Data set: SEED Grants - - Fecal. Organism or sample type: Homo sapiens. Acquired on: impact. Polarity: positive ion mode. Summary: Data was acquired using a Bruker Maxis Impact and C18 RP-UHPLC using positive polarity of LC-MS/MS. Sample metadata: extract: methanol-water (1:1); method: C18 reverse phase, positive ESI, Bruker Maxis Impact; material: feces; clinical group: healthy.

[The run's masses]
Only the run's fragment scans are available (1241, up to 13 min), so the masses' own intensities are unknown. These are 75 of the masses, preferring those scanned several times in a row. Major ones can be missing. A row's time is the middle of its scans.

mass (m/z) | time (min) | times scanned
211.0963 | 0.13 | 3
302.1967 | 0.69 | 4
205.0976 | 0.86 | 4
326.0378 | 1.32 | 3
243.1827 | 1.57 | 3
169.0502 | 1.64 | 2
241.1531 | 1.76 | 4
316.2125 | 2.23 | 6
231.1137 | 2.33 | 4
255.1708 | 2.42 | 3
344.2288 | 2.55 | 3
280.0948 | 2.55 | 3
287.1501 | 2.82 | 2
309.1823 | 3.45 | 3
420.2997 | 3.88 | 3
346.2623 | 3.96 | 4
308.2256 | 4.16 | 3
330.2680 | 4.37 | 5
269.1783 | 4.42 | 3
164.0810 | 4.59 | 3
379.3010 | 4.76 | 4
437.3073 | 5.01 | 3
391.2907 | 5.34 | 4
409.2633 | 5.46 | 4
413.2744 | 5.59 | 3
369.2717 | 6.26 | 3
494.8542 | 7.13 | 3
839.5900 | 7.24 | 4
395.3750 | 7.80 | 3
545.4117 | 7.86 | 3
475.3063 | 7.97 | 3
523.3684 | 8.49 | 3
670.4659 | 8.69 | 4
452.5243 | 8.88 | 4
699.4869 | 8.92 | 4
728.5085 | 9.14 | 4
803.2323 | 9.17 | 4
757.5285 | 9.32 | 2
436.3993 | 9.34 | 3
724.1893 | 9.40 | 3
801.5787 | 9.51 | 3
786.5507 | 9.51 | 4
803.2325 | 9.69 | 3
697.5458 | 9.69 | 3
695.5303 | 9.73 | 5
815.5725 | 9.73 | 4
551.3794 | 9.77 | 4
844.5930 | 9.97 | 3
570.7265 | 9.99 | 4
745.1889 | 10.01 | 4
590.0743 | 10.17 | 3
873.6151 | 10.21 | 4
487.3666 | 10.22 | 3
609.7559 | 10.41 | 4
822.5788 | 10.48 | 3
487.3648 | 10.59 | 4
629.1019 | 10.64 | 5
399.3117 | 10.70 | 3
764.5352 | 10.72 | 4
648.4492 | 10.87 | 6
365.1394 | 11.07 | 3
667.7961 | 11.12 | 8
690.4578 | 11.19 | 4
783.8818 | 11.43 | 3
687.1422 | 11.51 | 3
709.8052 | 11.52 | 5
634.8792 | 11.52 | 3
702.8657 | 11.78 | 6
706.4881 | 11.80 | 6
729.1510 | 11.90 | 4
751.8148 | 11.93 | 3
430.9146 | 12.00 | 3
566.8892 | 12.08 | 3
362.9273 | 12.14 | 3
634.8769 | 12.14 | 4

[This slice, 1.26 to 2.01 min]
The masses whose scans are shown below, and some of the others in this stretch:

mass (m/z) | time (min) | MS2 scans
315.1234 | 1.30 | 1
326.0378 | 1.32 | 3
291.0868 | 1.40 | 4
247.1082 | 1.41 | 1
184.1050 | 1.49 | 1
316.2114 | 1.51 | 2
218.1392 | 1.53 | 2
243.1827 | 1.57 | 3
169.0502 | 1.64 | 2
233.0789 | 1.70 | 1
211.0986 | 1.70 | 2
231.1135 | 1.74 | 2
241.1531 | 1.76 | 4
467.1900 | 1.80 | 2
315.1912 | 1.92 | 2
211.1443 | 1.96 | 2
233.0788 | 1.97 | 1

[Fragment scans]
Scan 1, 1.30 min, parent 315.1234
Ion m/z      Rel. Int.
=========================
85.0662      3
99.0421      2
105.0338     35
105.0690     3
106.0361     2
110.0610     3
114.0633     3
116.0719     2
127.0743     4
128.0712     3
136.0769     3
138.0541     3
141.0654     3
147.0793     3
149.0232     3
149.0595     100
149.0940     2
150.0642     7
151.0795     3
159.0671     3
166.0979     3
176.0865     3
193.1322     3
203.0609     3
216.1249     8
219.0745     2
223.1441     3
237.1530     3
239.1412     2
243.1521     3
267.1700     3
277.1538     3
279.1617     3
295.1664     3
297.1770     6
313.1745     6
Likely Diethylene glycol dibenzoate, O=C(OCCOCCOC(=O)c1ccccc1)c1ccccc1 (C18H18O5, [M+H]+). This scan alone may not settle the call. Estimated probability 0.87.
Chance of each structure for C18H18O5 [M+H]+: Diethylene glycol dibenzoate, O=C(OCCOCCOC(=O)c1ccccc1)c1ccccc1: 87% | none of these: 13%
Peak formulas, by exact mass: 105.0338 = C7H5O+ benzoyl | 149.0595 = C9H9O2+

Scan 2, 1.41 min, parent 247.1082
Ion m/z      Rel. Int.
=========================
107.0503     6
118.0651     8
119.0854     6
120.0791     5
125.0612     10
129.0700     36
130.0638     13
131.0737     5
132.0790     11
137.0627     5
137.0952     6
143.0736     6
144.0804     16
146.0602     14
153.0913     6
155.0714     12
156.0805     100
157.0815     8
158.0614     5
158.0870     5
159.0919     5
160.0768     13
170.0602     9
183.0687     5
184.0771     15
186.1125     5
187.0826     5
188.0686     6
C13H15N2O3+; most likely C13H14N2O3 as [M+H]+. No structure assigned. Estimated probability 0.96.
Chance of each structure for C13H14N2O3 [M+H]+: O=C(O)C1Cc2c([nH]c3ccccc23)C(CO)N1: 38% | 3-(2-acetyl-1H-indol-3-yl)-2-aminopropanoic acid, CC(=O)c1[nH]c2ccccc2c1CC(N)C(=O)O: 4% | 3-(3-acetylindol-3-yl)-2-aminopropanoic acid, CC(=O)C1(CC(N)C(=O)O)C=Nc2ccccc21: 3% | none of these: 55%
Peak formulas, by exact mass: 107.0503 = C7H7O+ | 118.0651 = C8H8N+ | 119.0854 = C9H11+ | 129.0700 = C10H9+ | 144.0804 = C10H10N+ | 146.0602 = C9H8NO+ | 153.0913 = C9H13O2+ (loss of C4H2N2O) | 155.0714 = C8H11O3+ (loss of C5H4N2) | 156.0805 = C11H10N+ (loss of C2H5NO3) | 158.0614 = C10H8NO+ (loss of C3H7NO2) | 159.0919 = C10H11N2+ (loss of C3H4O3) | 160.0768 = C10H10NO+ (loss of C3H5NO2) | 170.0602 = C11H8NO+ (loss of C2H7NO2) | 184.0771 = C12H10NO+ (loss of CH5NO2)

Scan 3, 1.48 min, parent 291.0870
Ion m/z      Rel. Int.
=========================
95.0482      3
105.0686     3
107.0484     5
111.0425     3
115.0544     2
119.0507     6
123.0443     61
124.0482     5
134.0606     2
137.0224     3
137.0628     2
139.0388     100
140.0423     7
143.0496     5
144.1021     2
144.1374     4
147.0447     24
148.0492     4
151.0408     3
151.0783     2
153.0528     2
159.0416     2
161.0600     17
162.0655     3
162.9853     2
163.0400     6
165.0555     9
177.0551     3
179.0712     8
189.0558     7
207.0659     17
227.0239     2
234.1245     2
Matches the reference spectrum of epicatechin. Formula C15H14O6, ion [M+H]+, structure Oc1cc(O)c2c(c1)OC(c1ccc(O)c(O)c1)C(O)C2. Ambiguous: 3`,4,4`,5,7-Pentahydroxyflavan (Oc1cc(O)c2c(c1)OC(c1ccc(O)c(O)c1)CC2O) fits too.
Peak formulas, by exact mass: 115.0544 = C9H7+ | 123.0443 = C7H7O2+ | 139.0388 = C7H7O3+ | 143.0496 = C10H7O+ | 147.0447 = C9H7O2+ | 161.0600 = C10H9O2+ | 163.0400 = C9H7O3+ | 165.0555 = C9H9O3+ | 177.0551 = C10H9O3+ | 179.0712 = C10H11O3+ | 189.0558 = C11H9O3+ | 207.0659 = C11H11O4+ (loss of C4H4O2)

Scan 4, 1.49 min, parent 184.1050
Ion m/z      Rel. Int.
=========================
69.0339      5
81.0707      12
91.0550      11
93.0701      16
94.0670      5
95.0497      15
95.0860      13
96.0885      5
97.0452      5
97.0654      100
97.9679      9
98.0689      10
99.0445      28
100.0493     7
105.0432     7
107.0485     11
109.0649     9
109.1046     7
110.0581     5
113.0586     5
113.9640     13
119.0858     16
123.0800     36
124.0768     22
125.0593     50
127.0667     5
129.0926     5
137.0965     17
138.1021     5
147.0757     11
No confident formula. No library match.

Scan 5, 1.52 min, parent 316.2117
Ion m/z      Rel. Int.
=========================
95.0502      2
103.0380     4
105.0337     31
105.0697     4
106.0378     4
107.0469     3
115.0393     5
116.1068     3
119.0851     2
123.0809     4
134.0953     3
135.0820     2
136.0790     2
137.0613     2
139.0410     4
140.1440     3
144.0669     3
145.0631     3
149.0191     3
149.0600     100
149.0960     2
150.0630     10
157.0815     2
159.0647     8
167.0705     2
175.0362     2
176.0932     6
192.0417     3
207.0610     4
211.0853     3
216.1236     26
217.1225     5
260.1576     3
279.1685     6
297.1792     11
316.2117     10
[M+H]+ of C16H29NO5; a weak lead is COC(=O)CCC(=O)OCCN1C(C)(C)CC(O)CC1(C)C or something close to it. Estimated probability 0.52.
Chance of each structure for C16H29NO5 [M+H]+: COC(=O)CCC(=O)OCCN1C(C)(C)CC(O)CC1(C)C: 41% | C=C(CC(=O)OC)OOCCN1C(C)(C)CC(O)CC1(C)C: 7% | COC(=O)CCC(=O)OCCN1C(C)(C)CCC(O)C1(C)C: 5% | none of these: 47%
Peak formulas, by exact mass: 105.0337 = C7H5O+ | 115.0393 = C5H7O3+ | 149.0600 = C9H9O2+ | 159.0647 = C7H11O4+ | 176.0932 = C7H14NO4+ | 216.1236 = C10H18NO4+ | 217.1225 = C14H17O2+ | 316.2117 = C16H30NO5+ (precursor)

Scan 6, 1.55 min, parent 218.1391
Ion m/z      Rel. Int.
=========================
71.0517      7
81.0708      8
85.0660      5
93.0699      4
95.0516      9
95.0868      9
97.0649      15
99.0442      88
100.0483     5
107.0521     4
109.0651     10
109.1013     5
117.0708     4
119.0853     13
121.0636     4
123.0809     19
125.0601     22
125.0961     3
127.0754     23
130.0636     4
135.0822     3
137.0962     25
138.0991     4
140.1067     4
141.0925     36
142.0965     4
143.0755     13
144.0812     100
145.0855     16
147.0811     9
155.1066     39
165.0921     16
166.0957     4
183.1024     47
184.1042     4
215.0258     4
C10H20NO4+; most likely C10H16O4 as [M+NH4]+. No structure assigned. Estimated probability 0.97.
Chance of each structure for C10H16O4 [M+NH4]+: 6,9-dioxo-decanoic acid, CC(=O)CCC(=O)CCCCC(=O)O: 32% | 4-acetyl-4-hydroxyoctane-2,7-dione, CC(=O)CCC(O)(CC(C)=O)C(C)=O: 3% | none of these: 65%
Peak formulas, by exact mass: 81.0708 = C6H9+ | 85.0660 = C5H9O+ | 93.0699 = C7H9+ | 95.0868 = C7H11+ | 97.0649 = C6H9O+ | 99.0442 = C5H7O2+ | 109.0651 = C7H9O+ | 109.1013 = C8H13+ | 117.0708 = C9H9+ | 119.0853 = C9H11+ | 123.0809 = C8H11O+ | 125.0601 = C7H9O2+ | 127.0754 = C7H11O2+ (loss of C3H9NO2) | 137.0962 = C9H13O+ | 141.0925 = C8H13O2+ (loss of C2H7NO2) | 147.0811 = C10H11O+ | 155.1066 = C9H15O2+ (loss of CH5NO2) | 165.0921 = C10H13O2+ (loss of 2 H2O + NH3) | 183.1024 = C10H15O3+ (loss of H2O + NH3)

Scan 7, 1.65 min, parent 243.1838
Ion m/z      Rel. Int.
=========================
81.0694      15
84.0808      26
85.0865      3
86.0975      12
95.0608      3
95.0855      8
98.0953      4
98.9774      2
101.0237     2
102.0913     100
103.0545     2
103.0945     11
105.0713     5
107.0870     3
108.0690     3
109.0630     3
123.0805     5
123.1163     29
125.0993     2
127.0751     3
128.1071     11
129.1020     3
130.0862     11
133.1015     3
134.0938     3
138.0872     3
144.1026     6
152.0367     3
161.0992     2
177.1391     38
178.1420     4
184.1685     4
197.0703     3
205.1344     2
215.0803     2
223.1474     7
By mass alone: 95.0855 C7H11+, 86.0975 C5H12N+, 84.0808 C5H10N+, 81.0694 C6H9+. No confident formula. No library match.

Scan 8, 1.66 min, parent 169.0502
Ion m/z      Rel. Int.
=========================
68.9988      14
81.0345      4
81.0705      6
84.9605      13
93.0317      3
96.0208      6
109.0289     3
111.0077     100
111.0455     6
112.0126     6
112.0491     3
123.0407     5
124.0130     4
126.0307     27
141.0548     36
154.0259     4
Tentatively 2,6-Dimethoxyquinone, COC1=CC(=O)C=C(OC)C1=O (C8H8O4, [M+H]+). Estimated probability 0.60.
Chance of each structure for C8H8O4 [M+H]+: 2,6-Dimethoxyquinone, COC1=CC(=O)C=C(OC)C1=O: 60% | 2,5-Dimethoxy-1,4-benzoquinone, COC1=CC(=O)C(OC)=CC1=O: 14% | 4,5-dimethoxycyclohexa-3,5-diene-1,2-dione, COC1=CC(=O)C(=O)C=C1OC: 5% | 3,5-dimethoxycyclohexa-3,5-diene-1,2-dione, COC1=CC(=O)C(=O)C(OC)=C1: 4% | none of these: 17%
Peak formulas, by exact mass: 81.0705 = C6H9+ (loss of C2O4) | 111.0077 = C5H3O3+ (loss of C3H6O) | 126.0307 = C6H6O3+• | 141.0548 = C7H9O3+ (loss of CO)

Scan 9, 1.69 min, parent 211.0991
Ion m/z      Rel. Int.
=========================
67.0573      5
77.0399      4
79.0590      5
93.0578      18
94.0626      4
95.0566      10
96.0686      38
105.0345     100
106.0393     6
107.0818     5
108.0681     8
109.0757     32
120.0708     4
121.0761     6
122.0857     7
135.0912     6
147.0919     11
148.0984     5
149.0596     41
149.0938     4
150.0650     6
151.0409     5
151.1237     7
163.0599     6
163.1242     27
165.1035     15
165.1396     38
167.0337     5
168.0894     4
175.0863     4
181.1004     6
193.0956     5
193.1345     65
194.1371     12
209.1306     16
By mass alone: 151.1237 C9H15N2+, 147.0919 C9H11N2+, 121.0761 C7H9N2+, 109.0757 C6H9N2+. No confident formula. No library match.

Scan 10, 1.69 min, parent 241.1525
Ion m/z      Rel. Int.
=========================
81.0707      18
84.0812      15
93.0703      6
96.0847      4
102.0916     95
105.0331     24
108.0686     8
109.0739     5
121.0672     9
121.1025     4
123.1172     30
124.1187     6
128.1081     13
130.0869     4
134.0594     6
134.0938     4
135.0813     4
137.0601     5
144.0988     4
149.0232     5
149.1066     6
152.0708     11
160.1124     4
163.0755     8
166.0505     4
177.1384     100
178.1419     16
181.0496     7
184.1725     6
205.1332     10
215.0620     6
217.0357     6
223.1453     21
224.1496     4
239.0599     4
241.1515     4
By mass alone: 128.1081 C7H14NO+, 84.0812 C5H10N+. No confident formula. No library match.

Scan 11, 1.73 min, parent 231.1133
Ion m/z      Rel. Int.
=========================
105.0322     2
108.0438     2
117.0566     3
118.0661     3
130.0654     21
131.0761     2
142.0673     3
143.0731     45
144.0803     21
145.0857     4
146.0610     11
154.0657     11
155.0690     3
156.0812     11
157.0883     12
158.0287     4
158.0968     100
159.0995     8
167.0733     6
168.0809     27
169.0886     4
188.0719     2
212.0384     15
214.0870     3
Level 2: Tetrahydroharman-3-carboxylic acid | C13H14N2O2 | [M+H]+ | CC1NC(C(=O)O)Cc2c1[nH]c1ccccc21 Isomers are not excluded.
Peak formulas, by exact mass: 118.0661 = C8H8N+ | 130.0654 = C9H8N+ indolylmethyl (quinolinium) | 143.0731 = C10H9N+• | 144.0803 = C10H10N+ (loss of C3H5NO2) | 146.0610 = C9H8NO+ (loss of C4H7NO) | 154.0657 = C11H8N+ (loss of C2H7NO2) | 156.0812 = C11H10N+ (loss of C2H5NO2) | 157.0883 = C11H11N+• | 158.0968 = C11H12N+ (loss of C2H3NO2) | 168.0809 = C12H10N+ (loss of CH5NO2) | 188.0719 = C11H10NO2+ (loss of C2H5N) | 214.0870 = C13H12NO2+ (loss of NH3)

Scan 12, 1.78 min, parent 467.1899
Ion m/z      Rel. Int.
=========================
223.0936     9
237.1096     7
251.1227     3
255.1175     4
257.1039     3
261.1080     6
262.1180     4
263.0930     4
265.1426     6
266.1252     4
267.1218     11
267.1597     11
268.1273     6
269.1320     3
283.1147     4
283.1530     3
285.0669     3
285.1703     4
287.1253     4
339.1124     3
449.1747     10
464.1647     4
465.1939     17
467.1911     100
Best ion formula, uncertain: C21H32NaO10+. Estimated probability 0.55.
Peak formulas, by exact mass: 223.0936 = C10H16NaO4+ | 237.1096 = C11H18NaO4+ | 255.1175 = C20H15+ | 257.1039 = C12H17O6+ | 262.1180 = C13H19NaO4+• | 263.0930 = C14H15O5+ | 267.1597 = C15H23O4+ | 283.1147 = C12H20NaO6+ | 285.1703 = C15H25O5+ | 287.1253 = C15H20NaO4+ | 467.1911 = C21H32NaO10+ (precursor)

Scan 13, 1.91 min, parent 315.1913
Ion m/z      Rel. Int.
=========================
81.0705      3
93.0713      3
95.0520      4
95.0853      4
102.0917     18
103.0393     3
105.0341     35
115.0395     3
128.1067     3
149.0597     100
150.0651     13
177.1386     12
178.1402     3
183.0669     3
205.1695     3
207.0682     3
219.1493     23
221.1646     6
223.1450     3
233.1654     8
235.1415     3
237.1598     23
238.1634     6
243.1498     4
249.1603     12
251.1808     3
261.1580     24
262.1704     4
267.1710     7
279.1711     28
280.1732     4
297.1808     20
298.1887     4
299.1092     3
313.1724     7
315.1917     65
Precursor loses H2O to 297.1808, 2 H2O to 279.1711. No confident formula. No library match.

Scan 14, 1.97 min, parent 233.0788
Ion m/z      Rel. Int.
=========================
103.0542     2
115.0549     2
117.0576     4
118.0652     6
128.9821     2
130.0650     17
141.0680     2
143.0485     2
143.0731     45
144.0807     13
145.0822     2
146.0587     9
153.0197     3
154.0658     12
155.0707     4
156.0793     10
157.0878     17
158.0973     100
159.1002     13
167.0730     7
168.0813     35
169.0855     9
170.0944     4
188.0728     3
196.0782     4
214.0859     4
Best ion formula, uncertain: C11H14NaO4+. Another ion of the same compound would help confirm this. Much of the strong signal is not assigned to this ion.

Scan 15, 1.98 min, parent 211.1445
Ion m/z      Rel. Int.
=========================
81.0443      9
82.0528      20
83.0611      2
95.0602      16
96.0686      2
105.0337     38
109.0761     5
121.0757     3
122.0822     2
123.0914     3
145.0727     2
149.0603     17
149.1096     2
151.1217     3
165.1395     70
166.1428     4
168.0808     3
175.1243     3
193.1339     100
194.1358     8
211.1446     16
C11H19N2O2+; most likely C11H18N2O2 as [M+H]+. No structure assigned. Estimated probability 0.97.
Chance of each structure for C11H18N2O2 [M+H]+: 8-(1H-imidazol-5-yl)octanoic acid, O=C(O)CCCCCCCc1cnc[nH]1: 44% | none of these: 56%
Peak formulas, by exact mass: 81.0443 = C4H5N2+ | 95.0602 = C5H7N2+ | 105.0337 = C7H5O+ | 109.0761 = C6H9N2+ | 165.1395 = C10H17N2+ (loss of CH2O2) | 193.1339 = C11H17N2O+ (loss of H2O) | 211.1446 = C11H19N2O2+ (precursor)

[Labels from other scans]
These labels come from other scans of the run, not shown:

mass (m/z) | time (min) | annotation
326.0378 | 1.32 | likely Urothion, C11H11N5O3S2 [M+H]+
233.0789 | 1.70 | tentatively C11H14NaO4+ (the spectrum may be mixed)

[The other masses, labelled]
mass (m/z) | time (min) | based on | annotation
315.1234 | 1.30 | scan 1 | likely Diethylene glycol dibenzoate, C18H18O5 [M+H]+, usually a lab contaminant
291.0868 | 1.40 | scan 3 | putatively epicatechin or an isomer, C15H14O6 [M+H]+
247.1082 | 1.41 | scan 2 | probably C13H14N2O3 [M+H]+
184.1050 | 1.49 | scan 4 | not assigned
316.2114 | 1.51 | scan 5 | tentatively COC(=O)CCC(=O)OCCN1C(C)(C)CC(O)CC1(C)C or an isomer, C16H29NO5 [M+H]+, usually a lab contaminant
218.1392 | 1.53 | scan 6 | probably C10H16O4 [M+NH4]+
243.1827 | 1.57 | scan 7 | not assigned
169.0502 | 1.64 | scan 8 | tentatively 2,6-Dimethoxyquinone, C8H8O4 [M+H]+
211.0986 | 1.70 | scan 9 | not assigned
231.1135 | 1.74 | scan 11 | putatively Tetrahydroharman-3-carboxylic acid, C13H14N2O2 [M+H]+
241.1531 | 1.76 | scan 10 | not assigned
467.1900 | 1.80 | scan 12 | tentatively C21H32NaO10+
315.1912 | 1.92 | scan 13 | not assigned
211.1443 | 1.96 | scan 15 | probably C11H18N2O2 [M+H]+
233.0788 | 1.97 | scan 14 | tentatively C11H14NaO4+ (the spectrum may be mixed)